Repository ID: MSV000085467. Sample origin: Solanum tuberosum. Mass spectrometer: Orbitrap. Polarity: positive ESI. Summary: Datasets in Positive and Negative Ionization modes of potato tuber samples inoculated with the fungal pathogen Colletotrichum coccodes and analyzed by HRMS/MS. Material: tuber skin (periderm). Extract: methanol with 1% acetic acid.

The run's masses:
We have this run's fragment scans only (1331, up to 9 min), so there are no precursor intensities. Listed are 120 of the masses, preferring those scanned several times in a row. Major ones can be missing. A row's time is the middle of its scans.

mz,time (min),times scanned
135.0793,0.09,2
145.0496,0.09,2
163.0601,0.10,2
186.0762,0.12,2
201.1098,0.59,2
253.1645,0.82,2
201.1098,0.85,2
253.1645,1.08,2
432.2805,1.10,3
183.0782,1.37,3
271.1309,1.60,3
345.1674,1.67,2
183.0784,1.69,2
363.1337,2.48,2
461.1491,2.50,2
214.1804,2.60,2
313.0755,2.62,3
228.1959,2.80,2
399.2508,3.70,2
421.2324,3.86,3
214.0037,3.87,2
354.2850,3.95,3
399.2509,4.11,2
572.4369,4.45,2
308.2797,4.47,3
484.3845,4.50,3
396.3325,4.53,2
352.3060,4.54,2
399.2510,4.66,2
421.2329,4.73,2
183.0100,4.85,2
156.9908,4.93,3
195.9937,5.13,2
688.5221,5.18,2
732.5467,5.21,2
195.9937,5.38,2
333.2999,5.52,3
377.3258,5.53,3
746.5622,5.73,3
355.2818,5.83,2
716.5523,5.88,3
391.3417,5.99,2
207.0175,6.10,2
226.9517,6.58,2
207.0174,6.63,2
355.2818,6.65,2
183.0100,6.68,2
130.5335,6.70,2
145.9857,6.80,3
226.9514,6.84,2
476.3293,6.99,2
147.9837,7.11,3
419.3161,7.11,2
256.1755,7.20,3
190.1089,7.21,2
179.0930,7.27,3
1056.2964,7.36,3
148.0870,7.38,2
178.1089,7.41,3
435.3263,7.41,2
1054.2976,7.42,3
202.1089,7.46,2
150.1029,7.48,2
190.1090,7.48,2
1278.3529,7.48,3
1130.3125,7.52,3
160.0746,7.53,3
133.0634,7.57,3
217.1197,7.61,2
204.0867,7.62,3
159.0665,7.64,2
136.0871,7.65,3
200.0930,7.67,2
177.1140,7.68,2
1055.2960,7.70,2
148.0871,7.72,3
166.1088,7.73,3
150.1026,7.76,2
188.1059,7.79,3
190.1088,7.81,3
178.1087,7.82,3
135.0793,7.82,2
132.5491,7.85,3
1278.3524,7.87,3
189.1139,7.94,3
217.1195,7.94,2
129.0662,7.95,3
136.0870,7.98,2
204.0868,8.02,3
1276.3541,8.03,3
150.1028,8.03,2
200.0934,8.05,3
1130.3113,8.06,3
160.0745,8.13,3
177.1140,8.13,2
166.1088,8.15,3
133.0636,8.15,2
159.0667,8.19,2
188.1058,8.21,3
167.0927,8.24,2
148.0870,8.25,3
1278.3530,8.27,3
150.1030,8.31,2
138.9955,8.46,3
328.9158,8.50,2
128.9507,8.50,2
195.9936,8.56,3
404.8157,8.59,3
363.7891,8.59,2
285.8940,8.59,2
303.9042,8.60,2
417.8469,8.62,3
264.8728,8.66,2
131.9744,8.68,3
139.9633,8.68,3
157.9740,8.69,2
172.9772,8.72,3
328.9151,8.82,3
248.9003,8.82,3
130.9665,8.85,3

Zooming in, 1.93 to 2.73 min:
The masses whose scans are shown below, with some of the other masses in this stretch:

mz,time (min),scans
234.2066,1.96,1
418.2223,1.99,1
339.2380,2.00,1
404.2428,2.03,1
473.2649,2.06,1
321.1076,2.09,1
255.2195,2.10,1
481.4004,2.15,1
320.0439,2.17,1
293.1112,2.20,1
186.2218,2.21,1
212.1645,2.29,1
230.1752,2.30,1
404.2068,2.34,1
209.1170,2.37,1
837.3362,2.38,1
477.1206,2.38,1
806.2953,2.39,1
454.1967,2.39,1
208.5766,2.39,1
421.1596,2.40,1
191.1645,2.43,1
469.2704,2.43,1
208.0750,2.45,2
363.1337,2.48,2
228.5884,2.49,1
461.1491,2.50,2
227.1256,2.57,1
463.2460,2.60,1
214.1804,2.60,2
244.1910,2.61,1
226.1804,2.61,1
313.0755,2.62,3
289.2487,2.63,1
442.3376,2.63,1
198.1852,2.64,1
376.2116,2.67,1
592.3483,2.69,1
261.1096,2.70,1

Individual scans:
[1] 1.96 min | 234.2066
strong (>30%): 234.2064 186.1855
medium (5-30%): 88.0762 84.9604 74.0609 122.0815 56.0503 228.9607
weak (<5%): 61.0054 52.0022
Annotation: C12H28NO3+; most likely C12H27NO3 as [M+H]+. No structure assigned.
Fragment ions:
- m/z 56.0503 C3H6N+
- m/z 74.0609 C3H8NO+ (loss of C9H20O2)
- m/z 88.0762 C4H10NO+ (loss of C8H18O2)
- m/z 122.0815 C4H12NO3+ (loss of C8H16)
- m/z 186.1855 C11H24NO+ (loss of CH4O2)
- m/z 234.2064 C12H28NO3+ precursor
Chance of each structure for C12H27NO3 [M+H]+:
- N,N-bis(2-hydroxyethyl)octan-1-amine oxide, CCCCCCCC[N+]([O-])(CCO)CCO, p=53%
- CCCCC(CC)C[N+]([O-])(CCO)CCO (in silico), p=4%
- none of these, p=43%

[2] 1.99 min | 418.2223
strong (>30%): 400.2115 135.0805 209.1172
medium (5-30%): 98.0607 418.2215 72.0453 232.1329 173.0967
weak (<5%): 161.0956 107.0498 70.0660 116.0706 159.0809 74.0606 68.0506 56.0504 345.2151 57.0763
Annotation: Best ion formula, uncertain: C23H32NO6+.
Fragment ions:
- m/z 72.0453 C3H6NO+
- m/z 98.0607 C5H8NO+
- m/z 135.0805 C9H11O+
- m/z 173.0967 C12H13O+
- m/z 209.1172 C12H17O3+
- m/z 418.2215 C23H32NO6+ precursor

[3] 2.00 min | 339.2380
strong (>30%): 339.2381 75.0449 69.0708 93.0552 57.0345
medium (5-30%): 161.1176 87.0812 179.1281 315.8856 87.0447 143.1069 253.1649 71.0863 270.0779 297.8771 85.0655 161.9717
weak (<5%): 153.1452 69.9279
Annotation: Best ion formula, uncertain: C16H35O7+.
Fragment ions:
- m/z 57.0345 C3H5O+
- m/z 69.0708 C5H9+
- m/z 71.0863 C5H11+
- m/z 75.0449 C3H7O2+
- m/z 85.0655 C5H9O+
- m/z 87.0447 C4H7O2+
- m/z 87.0812 C5H11O+
- m/z 93.0552 C3H9O3+
- m/z 143.1069 C8H15O2+
- m/z 161.1176 C8H17O3+ (loss of C8H18O4)
- m/z 179.1281 C8H19O4+ (loss of C8H16O3)
- m/z 253.1649 C11H25O6+ (loss of C5H10O)
- m/z 339.2381 C16H35O7+ precursor
Chance of each structure for C16H34O7 [M+H]+:
- CCCCCCCOCC(O)COCC(O)COCC(O)CO, p=16%
- none of these, p=84%

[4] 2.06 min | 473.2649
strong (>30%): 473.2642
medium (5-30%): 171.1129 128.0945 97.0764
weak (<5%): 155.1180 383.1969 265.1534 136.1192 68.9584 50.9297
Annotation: Tentative formulas, best first: C26H37N2O6+, score 0.55. If C26H37N2O6+: assigned product ions: 383.1969 C22H27N2O4+, 171.1129 C8H15N2O2+, 155.1180 C8H15N2O+, 97.0764 C5H9N2+.

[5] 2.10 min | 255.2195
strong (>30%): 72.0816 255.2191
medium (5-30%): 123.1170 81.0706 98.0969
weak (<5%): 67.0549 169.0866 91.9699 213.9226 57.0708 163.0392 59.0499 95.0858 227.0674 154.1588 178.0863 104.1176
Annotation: By mass alone: 98.0969 C6H12N+, 72.0816 C4H10N+.

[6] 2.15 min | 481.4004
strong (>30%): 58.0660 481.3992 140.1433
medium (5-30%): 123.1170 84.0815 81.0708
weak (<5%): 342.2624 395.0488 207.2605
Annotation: Likely Bis(2,2,6,6-tetramethyl-4-piperidyl)sebacate, CC1(C)CC(OC(=O)CCCCCCCCC(=O)OC2CC(C)(C)NC(C)(C)C2)CC(C)(C)N1 (C28H52N2O4, [M+H]+). Likely class: Fatty Acyls.
Fragment ions:
- m/z 58.0660 C3H8N+
- m/z 81.0708 C6H9+
- m/z 84.0815 C5H10N+ tetrahydropyridinium (piperidine type)
- m/z 123.1170 C9H15+
- m/z 140.1433 C9H18N+ (*C1CC(C)(C)NC(C)(C)C1)
- m/z 481.3992 C28H53N2O4+ precursor
Chance of each structure for C28H52N2O4 [M+H]+:
- Bis(2,2,6,6-tetramethyl-4-piperidyl)sebacate, CC1(C)CC(OC(=O)CCCCCCCCC(=O)OC2CC(C)(C)NC(C)(C)C2)CC(C)(C)N1, p=79%
- none of these, p=21%

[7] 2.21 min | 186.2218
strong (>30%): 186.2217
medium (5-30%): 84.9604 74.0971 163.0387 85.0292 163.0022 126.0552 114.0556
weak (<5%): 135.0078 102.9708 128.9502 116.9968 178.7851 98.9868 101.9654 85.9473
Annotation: Composition C12H28N+; not identified further.

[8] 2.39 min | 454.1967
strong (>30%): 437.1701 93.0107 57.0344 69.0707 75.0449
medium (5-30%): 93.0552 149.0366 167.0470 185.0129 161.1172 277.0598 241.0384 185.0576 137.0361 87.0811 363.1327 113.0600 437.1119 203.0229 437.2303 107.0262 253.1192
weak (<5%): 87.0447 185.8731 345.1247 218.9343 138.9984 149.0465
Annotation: By mass alone: 113.0600 C6H9O2+, 93.0552 C3H9O3+, 87.0811 C5H11O+, 75.0449 C3H7O2+, 69.0707 C5H9+.

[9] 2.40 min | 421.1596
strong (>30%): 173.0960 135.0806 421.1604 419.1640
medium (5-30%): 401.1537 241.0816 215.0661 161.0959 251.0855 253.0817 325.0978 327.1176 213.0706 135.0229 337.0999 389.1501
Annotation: Losses from the precursor: HF to 401.1537. By mass alone: 135.0806 C9H11O+.

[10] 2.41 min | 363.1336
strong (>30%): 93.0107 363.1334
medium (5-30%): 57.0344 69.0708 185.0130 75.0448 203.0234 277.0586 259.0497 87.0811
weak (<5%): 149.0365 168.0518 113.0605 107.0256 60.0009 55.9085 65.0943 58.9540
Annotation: By mass alone: 87.0811 C5H11O+, 75.0448 C3H7O2+.

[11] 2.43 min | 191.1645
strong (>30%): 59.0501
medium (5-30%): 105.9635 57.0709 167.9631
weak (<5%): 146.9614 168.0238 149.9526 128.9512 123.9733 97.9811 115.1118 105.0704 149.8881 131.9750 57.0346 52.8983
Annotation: Best ion formula, uncertain: C10H23O3+. This spectrum alone may not be enough to confirm it.
Fragment ions:
- m/z 57.0709 C4H9+ (loss of C6H14O3)
- m/z 59.0501 C3H7O+ (loss of C7H16O2)
Chance of each structure for C10H22O3 [M+H]+:
- 1-(1-butoxypropan-2-yloxy)propan-2-ol, CCCCOCC(C)OCC(C)O, p=7%
- 3-(3-butoxypropoxy)propan-1-ol, CCCCOCCCOCCCO (in silico), p=7%
- none of these, p=86%

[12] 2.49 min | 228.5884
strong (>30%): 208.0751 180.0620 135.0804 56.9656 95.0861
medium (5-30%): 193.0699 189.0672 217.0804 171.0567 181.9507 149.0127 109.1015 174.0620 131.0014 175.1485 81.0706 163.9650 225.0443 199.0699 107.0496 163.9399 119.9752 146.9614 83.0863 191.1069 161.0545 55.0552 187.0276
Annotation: Unassigned.

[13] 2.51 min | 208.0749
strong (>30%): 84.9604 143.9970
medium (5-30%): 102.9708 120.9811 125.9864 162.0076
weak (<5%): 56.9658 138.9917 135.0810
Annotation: Reads as calcium adduct ion (CaC8H17O2Na+).

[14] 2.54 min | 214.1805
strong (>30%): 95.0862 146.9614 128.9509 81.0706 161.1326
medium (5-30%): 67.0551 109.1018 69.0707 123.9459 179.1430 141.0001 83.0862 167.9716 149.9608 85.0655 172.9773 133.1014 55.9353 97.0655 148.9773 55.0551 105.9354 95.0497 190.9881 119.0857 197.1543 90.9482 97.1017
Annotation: Composition C12H24NO2+; not identified further.
Fragment ions:
- m/z 55.0551 C4H7+ (loss of C8H17NO2)
- m/z 67.0551 C5H7+ (loss of C7H17NO2)
- m/z 69.0707 C5H9+ (loss of C7H15NO2)
- m/z 81.0706 C6H9+ (loss of C6H15NO2)
- m/z 83.0862 C6H11+ (loss of C6H13NO2)
- m/z 85.0655 C5H9O+ (loss of C7H15NO)
- m/z 95.0497 C6H7O+
- m/z 95.0862 C7H11+ (loss of C5H13NO2)
- m/z 97.0655 C6H9O+ (loss of C6H15NO)
- m/z 97.1017 C7H13+ (loss of C5H11NO2)
- m/z 109.1018 C8H13+ (loss of C4H11NO2)
- m/z 119.0857 C9H11+
- m/z 133.1014 C10H13+
- m/z 161.1326 C12H17+ (loss of 2 H2O + NH3)
- m/z 179.1430 C12H19O+ (loss of H2O + NH3)
- m/z 197.1543 C12H21O2+ (loss of NH3)

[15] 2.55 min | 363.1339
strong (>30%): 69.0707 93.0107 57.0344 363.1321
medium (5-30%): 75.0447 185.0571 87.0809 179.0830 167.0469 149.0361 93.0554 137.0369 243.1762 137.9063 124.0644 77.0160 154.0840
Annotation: Best ion formula, uncertain: C21H19N2O4+.
Fragment ions:
- m/z 57.0344 C3H5O+
- m/z 69.0707 C5H9+
- m/z 75.0447 C3H7O2+
- m/z 87.0809 C5H11O+
- m/z 93.0554 C3H9O3+
- m/z 149.0361 C7H5N2O2+
- m/z 179.0830 C9H11N2O2+ (loss of C12H8O2)
- m/z 185.0571 C7H9N2O4+ (loss of C14H10)
- m/z 363.1321 C21H19N2O4+ precursor
Chance of each structure for C21H18N2O4 [M+H]+:
- Cn1cc(NC(=O)OCC2c3ccccc3-c3ccccc32)cc1C(=O)O, p=44%
- none of these, p=56%

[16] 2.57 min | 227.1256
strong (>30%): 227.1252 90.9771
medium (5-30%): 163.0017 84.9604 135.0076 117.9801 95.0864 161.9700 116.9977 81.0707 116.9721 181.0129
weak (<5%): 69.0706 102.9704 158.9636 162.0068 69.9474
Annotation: Best ion formula, uncertain: C10H20NaO4+. This spectrum alone may not be enough to confirm it.

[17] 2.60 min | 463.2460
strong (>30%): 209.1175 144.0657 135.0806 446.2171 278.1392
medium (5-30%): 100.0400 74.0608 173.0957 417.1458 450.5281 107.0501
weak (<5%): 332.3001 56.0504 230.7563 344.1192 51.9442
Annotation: C24H35N2O7+; most likely C24H31NO7 as [M+NH4]+. No structure assigned. Likely class: Benzene and substituted derivatives.
Fragment ions:
- m/z 56.0504 C3H6N+
- m/z 74.0608 C3H8NO+
- m/z 100.0400 C4H6NO2+
- m/z 107.0501 C7H7O+
- m/z 135.0806 C9H11O+
- m/z 144.0657 C6H10NO3+
- m/z 209.1175 C12H17O3+
- m/z 278.1392 C15H20NO4+ (loss of C9H15NO3)

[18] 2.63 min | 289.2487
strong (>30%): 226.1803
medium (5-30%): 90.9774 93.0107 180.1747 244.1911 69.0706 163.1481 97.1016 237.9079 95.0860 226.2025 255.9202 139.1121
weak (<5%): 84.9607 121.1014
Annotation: Best ion formula, uncertain: C15H33N2O3+.
Fragment ions:
- m/z 69.0706 C5H9+
- m/z 95.0860 C7H11+
- m/z 97.1016 C7H13+ (loss of C8H20N2O3)
- m/z 121.1014 C9H13+
- m/z 139.1121 C9H15O+
- m/z 163.1481 C12H19+
- m/z 180.1747 C12H22N+
- m/z 226.1803 C13H24NO2+
- m/z 244.1911 C13H26NO3+ (loss of C2H7N)

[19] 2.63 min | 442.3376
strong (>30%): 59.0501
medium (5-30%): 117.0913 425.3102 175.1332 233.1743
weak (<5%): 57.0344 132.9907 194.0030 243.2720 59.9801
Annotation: Likely PPG (7), CC(O)COC(C)COC(C)COC(C)COC(C)COC(C)COC(C)CO (C21H44O8, [M+NH4]+). Likely class: Organooxygen compounds.
Fragment ions:
- m/z 57.0344 C3H5O+
- m/z 59.0501 C3H7O+
- m/z 117.0913 C6H13O2+
- m/z 175.1332 C9H19O3+
Chance of each structure for C21H44O8 [M+NH4]+:
- PPG (7), CC(O)COC(C)COC(C)COC(C)COC(C)COC(C)COC(C)CO, p=85%
- CC(O)COCC(C)OCC(C)OCC(C)OCC(C)OCC(C)OCC(C)O, p=3%
- none of these, p=12%

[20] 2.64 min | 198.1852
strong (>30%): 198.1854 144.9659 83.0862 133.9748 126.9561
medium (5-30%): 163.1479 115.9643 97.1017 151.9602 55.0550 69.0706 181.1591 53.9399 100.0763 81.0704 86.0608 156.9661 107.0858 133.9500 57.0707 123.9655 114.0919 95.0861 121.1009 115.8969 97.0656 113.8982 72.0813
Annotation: Best ion formula, uncertain: C12H24NO+. This spectrum alone may not be enough to confirm it.
Fragment ions:
- m/z 55.0550 C4H7+ (loss of C8H17NO)
- m/z 57.0707 C4H9+ (loss of C8H15NO)
- m/z 69.0706 C5H9+ (loss of C7H15NO)
- m/z 72.0813 C4H10N+ (loss of C8H14O)
- m/z 81.0704 C6H9+ (loss of C6H15NO)
- m/z 83.0862 C6H11+ (loss of C6H13NO)
- m/z 86.0608 C4H8NO+ (loss of C8H16)
- m/z 95.0861 C7H11+ (loss of C5H13NO)
- m/z 97.0656 C6H9O+ (loss of C6H15N)
- m/z 97.1017 C7H13+ (loss of C5H11NO)
- m/z 100.0763 C5H10NO+ (loss of C7H14)
- m/z 107.0858 C8H11+
- m/z 114.0919 C6H12NO+ (loss of C6H12)
- m/z 121.1009 C9H13+
- m/z 163.1479 C12H19+ (loss of H2O + NH3)
- m/z 181.1591 C12H21O+ (loss of NH3)
- m/z 198.1854 C12H24NO+ precursor

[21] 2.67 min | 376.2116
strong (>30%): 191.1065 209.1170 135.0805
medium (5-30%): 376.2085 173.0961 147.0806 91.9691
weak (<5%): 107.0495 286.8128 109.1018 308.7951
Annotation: Best ion formula, uncertain: C21H30NO5+. Another ion of the same compound would help confirm this.
Fragment ions:
- m/z 135.0805 C9H11O+
- m/z 147.0806 C10H11O+
- m/z 173.0961 C12H13O+
- m/z 191.1065 C12H15O2+ (loss of C9H15NO3)

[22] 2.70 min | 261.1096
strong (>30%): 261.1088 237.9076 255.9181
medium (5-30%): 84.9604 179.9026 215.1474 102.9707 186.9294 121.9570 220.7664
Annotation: Likely inorganic or metal-containing ion.

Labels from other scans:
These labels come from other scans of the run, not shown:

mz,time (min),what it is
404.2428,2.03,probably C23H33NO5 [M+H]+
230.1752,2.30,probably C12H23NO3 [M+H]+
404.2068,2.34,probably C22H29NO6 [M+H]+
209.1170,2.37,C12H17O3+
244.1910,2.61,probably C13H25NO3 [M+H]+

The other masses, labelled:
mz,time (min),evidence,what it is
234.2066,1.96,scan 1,probably C12H27NO3 [M+H]+
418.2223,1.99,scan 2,tentatively C23H32NO6+
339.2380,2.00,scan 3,tentatively C16H35O7+
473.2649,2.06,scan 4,unassigned
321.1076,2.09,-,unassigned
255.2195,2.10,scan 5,unassigned
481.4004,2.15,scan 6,"likely Bis(2,2,6,6-tetramethyl-4-piperidyl)sebacate, C28H52N2O4 [M+H]+, usually a lab contaminant"
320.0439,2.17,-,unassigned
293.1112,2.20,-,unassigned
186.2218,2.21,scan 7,probably C12H28N+
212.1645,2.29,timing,probably [M+H-H2O]+ of the molecule that gives 230.1752 (C12H23NO3)
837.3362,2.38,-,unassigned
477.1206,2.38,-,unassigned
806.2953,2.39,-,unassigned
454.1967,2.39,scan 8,unassigned
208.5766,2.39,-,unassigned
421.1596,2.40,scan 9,unassigned
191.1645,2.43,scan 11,tentatively C10H23O3+
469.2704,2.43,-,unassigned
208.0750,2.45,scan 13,probably a calcium adduct ion
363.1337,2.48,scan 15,tentatively C21H19N2O4+
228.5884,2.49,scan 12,unassigned
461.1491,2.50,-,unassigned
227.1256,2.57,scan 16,tentatively C10H20NaO4+
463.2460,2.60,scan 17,probably C24H31NO7 [M+NH4]+
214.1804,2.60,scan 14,C12H24NO2+
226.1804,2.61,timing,probably [M+H-H2O]+ of the molecule that gives 244.1910 (C13H25NO3)
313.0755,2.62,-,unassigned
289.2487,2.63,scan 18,tentatively C15H33N2O3+
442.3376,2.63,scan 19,"likely PPG (7), C21H44O8 [M+NH4]+, usually a lab contaminant"
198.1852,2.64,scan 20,tentatively C12H24NO+
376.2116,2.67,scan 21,tentatively C21H30NO5+
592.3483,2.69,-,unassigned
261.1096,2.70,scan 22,probably an inorganic or metal-containing ion

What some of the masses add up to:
- At 2.30 min, 2 masses probably come from one molecule, C12H23NO3: 230.1752 [M+H]+ and 212.1645 [M+H-H2O]+.
- At 2.61 min, 2 masses probably come from one molecule, C13H25NO3: 244.1910 [M+H]+ and 226.1804 [M+H-H2O]+.